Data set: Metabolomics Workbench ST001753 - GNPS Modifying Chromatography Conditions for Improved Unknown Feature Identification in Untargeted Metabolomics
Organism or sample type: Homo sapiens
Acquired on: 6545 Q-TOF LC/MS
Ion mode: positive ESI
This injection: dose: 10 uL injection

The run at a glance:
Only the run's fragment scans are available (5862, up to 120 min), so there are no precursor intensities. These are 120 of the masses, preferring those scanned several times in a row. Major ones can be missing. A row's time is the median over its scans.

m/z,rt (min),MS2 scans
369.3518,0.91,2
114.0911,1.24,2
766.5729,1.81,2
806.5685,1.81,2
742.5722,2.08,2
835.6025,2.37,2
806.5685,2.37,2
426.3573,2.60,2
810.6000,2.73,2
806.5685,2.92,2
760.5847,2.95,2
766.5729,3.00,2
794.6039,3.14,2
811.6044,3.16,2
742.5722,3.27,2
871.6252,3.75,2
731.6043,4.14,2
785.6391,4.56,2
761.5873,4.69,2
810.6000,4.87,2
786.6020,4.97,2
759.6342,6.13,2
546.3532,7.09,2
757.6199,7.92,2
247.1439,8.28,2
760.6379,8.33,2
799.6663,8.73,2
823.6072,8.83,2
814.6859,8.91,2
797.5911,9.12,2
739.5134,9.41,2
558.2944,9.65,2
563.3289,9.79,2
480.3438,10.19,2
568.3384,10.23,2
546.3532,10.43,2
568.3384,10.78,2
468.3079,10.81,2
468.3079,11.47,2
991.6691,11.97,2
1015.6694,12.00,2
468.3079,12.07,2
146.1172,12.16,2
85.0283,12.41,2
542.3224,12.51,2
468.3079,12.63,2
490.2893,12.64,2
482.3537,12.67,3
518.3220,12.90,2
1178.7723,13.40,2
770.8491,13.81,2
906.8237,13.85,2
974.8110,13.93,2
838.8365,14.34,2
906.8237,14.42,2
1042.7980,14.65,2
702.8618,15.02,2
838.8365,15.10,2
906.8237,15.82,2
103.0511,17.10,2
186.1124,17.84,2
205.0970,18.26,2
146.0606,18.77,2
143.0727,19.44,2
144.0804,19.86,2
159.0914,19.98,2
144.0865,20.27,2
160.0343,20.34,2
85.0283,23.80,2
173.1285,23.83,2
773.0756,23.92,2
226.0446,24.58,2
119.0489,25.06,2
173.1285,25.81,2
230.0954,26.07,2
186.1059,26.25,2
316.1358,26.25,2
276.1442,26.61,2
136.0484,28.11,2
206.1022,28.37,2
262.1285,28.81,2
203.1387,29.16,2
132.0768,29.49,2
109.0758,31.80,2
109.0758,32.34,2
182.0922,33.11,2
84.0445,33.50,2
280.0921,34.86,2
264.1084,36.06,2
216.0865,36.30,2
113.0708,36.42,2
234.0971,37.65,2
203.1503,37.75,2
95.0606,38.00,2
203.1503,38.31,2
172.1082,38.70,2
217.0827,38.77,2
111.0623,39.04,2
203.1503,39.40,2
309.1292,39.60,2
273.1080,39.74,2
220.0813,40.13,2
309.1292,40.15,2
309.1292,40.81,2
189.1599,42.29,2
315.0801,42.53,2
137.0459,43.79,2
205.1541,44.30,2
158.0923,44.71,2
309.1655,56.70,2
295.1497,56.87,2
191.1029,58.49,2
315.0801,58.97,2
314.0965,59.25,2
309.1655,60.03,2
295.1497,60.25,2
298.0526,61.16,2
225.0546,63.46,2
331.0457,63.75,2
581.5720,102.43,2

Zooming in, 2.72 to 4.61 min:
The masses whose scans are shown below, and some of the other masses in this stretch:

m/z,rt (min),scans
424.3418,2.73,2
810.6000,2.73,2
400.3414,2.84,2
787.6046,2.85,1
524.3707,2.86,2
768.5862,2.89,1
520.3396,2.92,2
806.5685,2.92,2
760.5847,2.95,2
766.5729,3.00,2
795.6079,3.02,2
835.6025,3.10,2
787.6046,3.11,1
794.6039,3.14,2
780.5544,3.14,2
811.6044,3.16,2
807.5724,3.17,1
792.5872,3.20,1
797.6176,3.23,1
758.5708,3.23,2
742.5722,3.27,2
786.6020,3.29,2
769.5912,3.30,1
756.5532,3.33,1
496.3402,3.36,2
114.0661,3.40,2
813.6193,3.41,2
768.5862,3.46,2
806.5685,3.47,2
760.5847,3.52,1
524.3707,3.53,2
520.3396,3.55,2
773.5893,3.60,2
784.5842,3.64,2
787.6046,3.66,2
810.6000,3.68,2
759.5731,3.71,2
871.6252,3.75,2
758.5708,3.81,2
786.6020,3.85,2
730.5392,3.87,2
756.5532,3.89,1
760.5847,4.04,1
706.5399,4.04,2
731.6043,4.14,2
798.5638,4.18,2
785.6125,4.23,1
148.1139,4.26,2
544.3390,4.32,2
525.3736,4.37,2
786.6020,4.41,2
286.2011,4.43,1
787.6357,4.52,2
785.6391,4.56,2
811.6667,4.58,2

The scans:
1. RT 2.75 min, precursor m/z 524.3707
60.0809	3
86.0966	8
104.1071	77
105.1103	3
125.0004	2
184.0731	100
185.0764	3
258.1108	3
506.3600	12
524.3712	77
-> Fragments are those of a lysophosphatidylcholine. Mass fits LPC 18:0, C26H54NO7P, as [M+H]+.
Peak formulas, by exact mass:
  524.3712 C26H55NO7P+ precursor
  506.3600 C26H53NO6P+ (H2O lost)
  184.0731 C5H15NO4P+
  104.1071 C5H14NO+
  86.0966 C5H12N+

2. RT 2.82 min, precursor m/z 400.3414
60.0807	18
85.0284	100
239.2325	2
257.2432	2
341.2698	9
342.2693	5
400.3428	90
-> Ion formula C23H46NO4+; adduct and structure open.
Peak formulas, by exact mass:
  400.3428 C23H46NO4+ precursor
  341.2698 C20H37O4+ (C3H9N lost)
  85.0284 C4H5O2+
  60.0807 C3H10N+

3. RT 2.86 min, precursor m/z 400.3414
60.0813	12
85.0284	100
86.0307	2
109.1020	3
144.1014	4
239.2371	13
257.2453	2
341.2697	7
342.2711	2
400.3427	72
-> Ion formula C23H46NO4+; adduct and structure open. Class: Fatty Acyls.
Peak formulas, by exact mass:
  400.3427 C23H46NO4+ precursor
  341.2697 C20H37O4+ (C3H9N lost)
  239.2371 C16H31O+ (C7H15NO3 lost)
  85.0284 C4H5O2+
  60.0813 C3H10N+

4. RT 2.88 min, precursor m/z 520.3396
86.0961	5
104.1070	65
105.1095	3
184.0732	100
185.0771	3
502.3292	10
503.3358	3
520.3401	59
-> [M+H]+ of LPC 18:2, C26H50NO7P (rule-based lipid annotation). The chain is known only by its carbons and double bonds.
Peak formulas, by exact mass:
  520.3401 C26H51NO7P+ precursor
  502.3292 C26H49NO6P+ (H2O lost)
  184.0732 C5H15NO4P+
  104.1070 C5H14NO+
  86.0961 C5H12N+

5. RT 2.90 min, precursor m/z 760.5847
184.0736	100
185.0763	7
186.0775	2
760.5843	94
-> C42H83NO8P+; most likely C42H82NO8P as [M+H]+. No structure assigned.
Peak formulas, by exact mass:
  760.5843 C42H83NO8P+ precursor
  184.0736 C5H15NO4P+

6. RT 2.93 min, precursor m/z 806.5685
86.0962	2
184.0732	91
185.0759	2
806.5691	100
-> Lipid PC 38:6 (C46H80NO8P, [M+H]+); chains and positions are not fixed.
Peak formulas, by exact mass:
  806.5691 C46H81NO8P+ precursor
  184.0732 C5H15NO4P+

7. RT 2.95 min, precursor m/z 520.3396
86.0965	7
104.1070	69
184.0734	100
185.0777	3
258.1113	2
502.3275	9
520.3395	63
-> LPC 18:2, C26H50NO7P, [M+H]+; lysophosphatidylcholine by its class-specific fragments. Double-bond position and branching are not determined.
Peak formulas, by exact mass:
  520.3395 C26H51NO7P+ precursor
  502.3275 C26H49NO6P+ (H2O lost)
  184.0734 C5H15NO4P+
  104.1070 C5H14NO+
  86.0965 C5H12N+

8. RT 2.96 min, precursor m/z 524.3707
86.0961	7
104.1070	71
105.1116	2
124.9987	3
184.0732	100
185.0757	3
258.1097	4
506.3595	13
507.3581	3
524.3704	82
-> LPC 18:0, C26H54NO7P, [M+H]+; lysophosphatidylcholine by its class-specific fragments.
Peak formulas, by exact mass:
  524.3704 C26H55NO7P+ precursor
  506.3595 C26H53NO6P+ (H2O lost)
  184.0732 C5H15NO4P+
  104.1070 C5H14NO+
  86.0961 C5H12N+

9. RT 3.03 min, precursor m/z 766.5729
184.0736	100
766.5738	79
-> Ion formula C44H81NO7P+; adduct and structure open. Class: Glycerophospholipids.
Peak formulas, by exact mass:
  766.5738 C44H81NO7P+ precursor
  184.0736 C5H15NO4P+

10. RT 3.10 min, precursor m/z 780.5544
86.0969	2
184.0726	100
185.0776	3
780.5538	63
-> C44H79NO8P+; most likely C44H78NO8P as [M+H]+. No structure assigned.
Peak formulas, by exact mass:
  780.5538 C44H79NO8P+ precursor
  184.0726 C5H15NO4P+

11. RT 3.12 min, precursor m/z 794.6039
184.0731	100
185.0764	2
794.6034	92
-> C46H85NO7P+; most likely C46H84NO7P as [M+H]+. No structure assigned.
Peak formulas, by exact mass:
  794.6034 C46H85NO7P+ precursor
  184.0731 C5H15NO4P+

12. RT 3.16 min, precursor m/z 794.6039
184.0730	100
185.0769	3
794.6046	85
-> C46H85NO7P+; most likely C46H84NO7P as [M+H]+. No structure assigned.
Peak formulas, by exact mass:
  794.6046 C46H85NO7P+ precursor
  184.0730 C5H15NO4P+

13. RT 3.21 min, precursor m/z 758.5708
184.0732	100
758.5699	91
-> C42H81NO8P+; most likely C42H80NO8P as [M+H]+. No structure assigned.
Peak formulas, by exact mass:
  758.5699 C42H81NO8P+ precursor
  184.0732 C5H15NO4P+

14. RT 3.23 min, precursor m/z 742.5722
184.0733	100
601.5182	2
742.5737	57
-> [M+H]+ of PC O-34:3, C42H80NO7P (rule-based lipid annotation).
Peak formulas, by exact mass:
  742.5737 C42H81NO7P+ precursor
  184.0733 C5H15NO4P+

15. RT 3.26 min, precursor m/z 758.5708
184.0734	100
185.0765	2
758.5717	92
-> C42H81NO8P+; most likely C42H80NO8P as [M+H]+. No structure assigned.
Peak formulas, by exact mass:
  758.5717 C42H81NO8P+ precursor
  184.0734 C5H15NO4P+

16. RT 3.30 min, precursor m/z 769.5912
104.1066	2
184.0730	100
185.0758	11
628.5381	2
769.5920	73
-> Likely the lipid PC O-36:4 (C44H82NO7P, [M+H]+). What was isolated is the M+1 isotope of that ion.

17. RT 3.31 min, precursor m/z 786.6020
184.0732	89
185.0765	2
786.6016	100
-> Ion formula C44H85NO8P+; adduct and structure open.
Peak formulas, by exact mass:
  786.6016 C44H85NO8P+ precursor
  184.0732 C5H15NO4P+

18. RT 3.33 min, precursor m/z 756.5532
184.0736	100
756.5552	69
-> C42H79NO8P+; most likely C42H78NO8P as [M+H]+. No structure assigned.
Peak formulas, by exact mass:
  756.5552 C42H79NO8P+ precursor
  184.0736 C5H15NO4P+

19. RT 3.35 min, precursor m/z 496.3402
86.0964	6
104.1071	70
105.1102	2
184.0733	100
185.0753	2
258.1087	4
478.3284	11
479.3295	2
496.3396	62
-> [M+H]+ of LPC 16:0, C24H50NO7P (rule-based lipid annotation).
Peak formulas, by exact mass:
  496.3396 C24H51NO7P+ precursor
  478.3284 C24H49NO6P+ (H2O lost)
  184.0733 C5H15NO4P+
  104.1071 C5H14NO+
  86.0964 C5H12N+

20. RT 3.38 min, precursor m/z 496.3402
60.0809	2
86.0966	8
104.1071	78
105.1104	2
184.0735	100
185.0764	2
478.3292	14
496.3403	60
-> Lipid: LPC 16:0 (C24H50NO7P, [M+H]+).
Peak formulas, by exact mass:
  496.3403 C24H51NO7P+ precursor
  478.3292 C24H49NO6P+ (H2O lost)
  184.0735 C5H15NO4P+
  104.1071 C5H14NO+
  86.0966 C5H12N+

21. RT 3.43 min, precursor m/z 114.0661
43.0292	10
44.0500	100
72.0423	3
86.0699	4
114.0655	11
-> Likely Creatinine, CN1CC(=O)NC1=N or a close isomer (C4H7N3O, [M+H]+).
Peak formulas, by exact mass:
  114.0655 C4H8N3O+ precursor
  44.0500 C2H6N+ (C2H2N2O lost)
Possible structures for C4H7N3O [M+H]+ (probability):
  Creatinine, CN1CC(=O)NC1=N: 35%
  other: 65%

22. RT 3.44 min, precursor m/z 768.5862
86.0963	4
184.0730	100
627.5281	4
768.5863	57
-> [M+H]+ of PC O-36:4, C44H82NO7P (rule-based lipid annotation).
Peak formulas, by exact mass:
  768.5863 C44H83NO7P+ precursor
  184.0730 C5H15NO4P+

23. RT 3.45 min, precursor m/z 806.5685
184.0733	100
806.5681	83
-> C46H81NO8P+; most likely C46H80NO8P as [M+H]+. No structure assigned.
Peak formulas, by exact mass:
  806.5681 C46H81NO8P+ precursor
  184.0733 C5H15NO4P+

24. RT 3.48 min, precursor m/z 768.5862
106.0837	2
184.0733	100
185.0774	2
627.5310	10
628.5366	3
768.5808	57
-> ether phosphatidylcholine; PC O-36:4; C44H82NO7P; [M+H]+.
Peak formulas, by exact mass:
  768.5808 C44H83NO7P+ precursor
  627.5310 C41H71O4+
  184.0733 C5H15NO4P+

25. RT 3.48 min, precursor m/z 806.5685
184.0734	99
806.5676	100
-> C46H81NO8P+; most likely C46H80NO8P as [M+H]+. No structure assigned.
Peak formulas, by exact mass:
  806.5676 C46H81NO8P+ precursor
  184.0734 C5H15NO4P+

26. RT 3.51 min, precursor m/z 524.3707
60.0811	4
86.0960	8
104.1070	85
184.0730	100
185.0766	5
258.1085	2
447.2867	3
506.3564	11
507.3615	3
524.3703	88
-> Level 3: LPC 18:0 | C26H54NO7P | [M+H]+.
Peak formulas, by exact mass:
  524.3703 C26H55NO7P+ precursor
  184.0730 C5H15NO4P+
  104.1070 C5H14NO+
  86.0960 C5H12N+
  60.0811 C3H10N+

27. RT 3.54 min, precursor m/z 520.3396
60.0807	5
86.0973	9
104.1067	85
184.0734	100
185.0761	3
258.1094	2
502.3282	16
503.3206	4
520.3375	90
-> [M+H]+ of LPC 18:2, C26H50NO7P (rule-based lipid annotation).
Peak formulas, by exact mass:
  520.3375 C26H51NO7P+ precursor
  502.3282 C26H49NO6P+ (H2O lost)
  184.0734 C5H15NO4P+
  104.1067 C5H14NO+
  60.0807 C3H10N+

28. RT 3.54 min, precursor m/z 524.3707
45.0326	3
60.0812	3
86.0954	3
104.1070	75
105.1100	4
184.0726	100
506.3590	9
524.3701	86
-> LPC 18:0, C26H54NO7P, [M+H]+; lysophosphatidylcholine by its class-specific fragments.
Peak formulas, by exact mass:
  524.3701 C26H55NO7P+ precursor
  506.3590 C26H53NO6P+ (H2O lost)
  184.0726 C5H15NO4P+
  104.1070 C5H14NO+

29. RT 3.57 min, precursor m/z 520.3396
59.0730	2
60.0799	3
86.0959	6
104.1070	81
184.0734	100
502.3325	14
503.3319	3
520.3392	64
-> Lipid: LPC 18:2 (C26H50NO7P, [M+H]+).
Peak formulas, by exact mass:
  520.3392 C26H51NO7P+ precursor
  184.0734 C5H15NO4P+
  104.1070 C5H14NO+
  86.0959 C5H12N+

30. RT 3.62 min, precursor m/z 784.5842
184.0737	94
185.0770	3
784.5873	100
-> C44H83NO8P+; most likely C44H82NO8P as [M+H]+. No structure assigned.
Peak formulas, by exact mass:
  784.5873 C44H83NO8P+ precursor
  184.0737 C5H15NO4P+

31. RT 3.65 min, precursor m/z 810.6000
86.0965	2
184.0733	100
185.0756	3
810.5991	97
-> Lipid PC 38:4 (C46H84NO8P, [M+H]+); chains and positions are not fixed.
Peak formulas, by exact mass:
  810.5991 C46H85NO8P+ precursor
  184.0733 C5H15NO4P+

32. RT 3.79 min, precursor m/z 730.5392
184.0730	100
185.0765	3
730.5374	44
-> C40H77NO8P+; most likely C40H76NO8P as [M+H]+. No structure assigned.
Peak formulas, by exact mass:
  730.5374 C40H77NO8P+ precursor
  184.0730 C5H15NO4P+

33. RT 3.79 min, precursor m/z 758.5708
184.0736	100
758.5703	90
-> C42H81NO8P+; most likely C42H80NO8P as [M+H]+. No structure assigned.
Peak formulas, by exact mass:
  758.5703 C42H81NO8P+ precursor
  184.0736 C5H15NO4P+

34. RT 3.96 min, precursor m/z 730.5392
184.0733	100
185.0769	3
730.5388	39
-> Lipid: PC 32:2 (C40H76NO8P, [M+H]+).
Peak formulas, by exact mass:
  730.5388 C40H77NO8P+ precursor
  184.0733 C5H15NO4P+

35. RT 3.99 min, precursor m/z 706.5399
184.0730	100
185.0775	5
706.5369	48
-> Likely the lipid PC 30:0 (C38H76NO8P, [M+H]+).
Peak formulas, by exact mass:
  706.5369 C38H77NO8P+ precursor
  184.0730 C5H15NO4P+

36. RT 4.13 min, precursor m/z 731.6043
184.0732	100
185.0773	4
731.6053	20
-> Ion formula C41H84N2O6P+; adduct and structure open.
Peak formulas, by exact mass:
  731.6053 C41H84N2O6P+ precursor
  184.0732 C5H15NO4P+

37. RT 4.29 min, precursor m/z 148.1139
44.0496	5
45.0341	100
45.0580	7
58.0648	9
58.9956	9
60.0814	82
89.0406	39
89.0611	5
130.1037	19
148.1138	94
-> Losses from the precursor: H2O to 130.1037, C3H9N to 89.0406. Low-mass fragments fit 58.0648 C3H8N+, 44.0496 C2H6N+.

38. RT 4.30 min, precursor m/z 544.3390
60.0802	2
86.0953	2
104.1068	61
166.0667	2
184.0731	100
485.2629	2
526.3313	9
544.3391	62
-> Tentatively the lipid LPC 20:4 (C28H50NO7P, [M+H]+).
Peak formulas, by exact mass:
  544.3391 C28H51NO7P+ precursor
  184.0731 C5H15NO4P+
  104.1068 C5H14NO+

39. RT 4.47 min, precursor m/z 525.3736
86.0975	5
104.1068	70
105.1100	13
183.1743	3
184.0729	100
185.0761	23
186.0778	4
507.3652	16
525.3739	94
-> Ion formula C26H55NO7P+; adduct and structure open. What was isolated is the M+1 isotope of that ion.

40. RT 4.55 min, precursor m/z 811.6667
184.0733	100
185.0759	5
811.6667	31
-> C47H92N2O6P+; most likely C47H91N2O6P as [M+H]+. No structure assigned.
Peak formulas, by exact mass:
  811.6667 C47H92N2O6P+ precursor
  184.0733 C5H15NO4P+

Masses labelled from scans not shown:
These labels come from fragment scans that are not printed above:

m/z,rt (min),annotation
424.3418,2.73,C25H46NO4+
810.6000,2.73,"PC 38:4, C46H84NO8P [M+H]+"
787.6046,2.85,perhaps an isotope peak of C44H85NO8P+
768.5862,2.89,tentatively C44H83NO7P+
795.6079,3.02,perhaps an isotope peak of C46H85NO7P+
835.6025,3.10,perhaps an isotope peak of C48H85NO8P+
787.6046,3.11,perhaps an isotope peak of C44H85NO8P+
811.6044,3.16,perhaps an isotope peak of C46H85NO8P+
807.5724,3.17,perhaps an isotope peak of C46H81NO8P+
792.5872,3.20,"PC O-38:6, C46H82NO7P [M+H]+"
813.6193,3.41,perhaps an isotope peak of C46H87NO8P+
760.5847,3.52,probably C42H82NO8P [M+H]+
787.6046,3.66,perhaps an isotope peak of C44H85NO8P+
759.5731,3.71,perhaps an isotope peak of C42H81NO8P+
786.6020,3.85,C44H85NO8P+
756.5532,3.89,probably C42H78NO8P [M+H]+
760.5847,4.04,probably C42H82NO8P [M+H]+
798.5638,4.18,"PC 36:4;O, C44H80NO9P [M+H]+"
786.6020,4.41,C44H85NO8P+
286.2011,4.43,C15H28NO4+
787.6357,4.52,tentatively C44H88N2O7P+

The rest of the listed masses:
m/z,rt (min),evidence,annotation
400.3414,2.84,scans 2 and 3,C23H46NO4+
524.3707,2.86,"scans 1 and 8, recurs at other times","LPC 18:0, C26H54NO7P [M+H]+ (perhaps background, or a peak's tail)"
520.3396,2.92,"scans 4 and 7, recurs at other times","LPC 18:2, C26H50NO7P [M+H]+ (perhaps background, or a peak's tail)"
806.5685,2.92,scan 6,"PC 38:6, C46H80NO8P [M+H]+"
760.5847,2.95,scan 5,probably C42H82NO8P [M+H]+
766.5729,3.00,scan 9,C44H81NO7P+
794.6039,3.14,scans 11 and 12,probably C46H84NO7P [M+H]+
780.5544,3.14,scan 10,probably C44H78NO8P [M+H]+
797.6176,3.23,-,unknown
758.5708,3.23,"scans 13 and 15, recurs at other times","probably C42H80NO8P [M+H]+ (perhaps background, or a peak's tail)"
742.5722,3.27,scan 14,"PC O-34:3, C42H80NO7P [M+H]+"
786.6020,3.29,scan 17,C44H85NO8P+
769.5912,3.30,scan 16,perhaps an isotope peak of C44H83NO7P+
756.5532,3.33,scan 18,probably C42H78NO8P [M+H]+
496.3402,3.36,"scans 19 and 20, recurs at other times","LPC 16:0, C24H50NO7P [M+H]+ (perhaps background, or a peak's tail)"
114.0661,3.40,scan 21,"likely Creatinine or an isomer, C4H7N3O [M+H]+"
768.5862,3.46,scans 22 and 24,"PC O-36:4, C44H82NO7P [M+H]+"
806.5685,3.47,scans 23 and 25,probably C46H80NO8P [M+H]+
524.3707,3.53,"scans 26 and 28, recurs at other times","LPC 18:0, C26H54NO7P [M+H]+ (perhaps background, or a peak's tail)"
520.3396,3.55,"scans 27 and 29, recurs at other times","LPC 18:2, C26H50NO7P [M+H]+ (perhaps background, or a peak's tail)"
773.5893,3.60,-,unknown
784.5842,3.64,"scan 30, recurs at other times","probably C44H82NO8P [M+H]+ (perhaps background, or a peak's tail)"
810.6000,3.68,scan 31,"PC 38:4, C46H84NO8P [M+H]+"
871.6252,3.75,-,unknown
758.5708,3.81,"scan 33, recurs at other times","probably C42H80NO8P [M+H]+ (perhaps background, or a peak's tail)"
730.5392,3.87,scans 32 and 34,"PC 32:2, C40H76NO8P [M+H]+"
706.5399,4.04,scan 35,"likely PC 30:0, C38H76NO8P [M+H]+"
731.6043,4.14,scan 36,C41H84N2O6P+
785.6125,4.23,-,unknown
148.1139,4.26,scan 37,unknown
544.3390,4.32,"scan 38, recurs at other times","tentatively LPC 20:4, C28H50NO7P [M+H]+ (perhaps background, or a peak's tail)"
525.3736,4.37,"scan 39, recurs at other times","perhaps an isotope peak of C26H55NO7P+ (perhaps background, or a peak's tail)"
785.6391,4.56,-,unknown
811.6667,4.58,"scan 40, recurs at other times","probably C47H91N2O6P [M+H]+ (perhaps background, or a peak's tail)"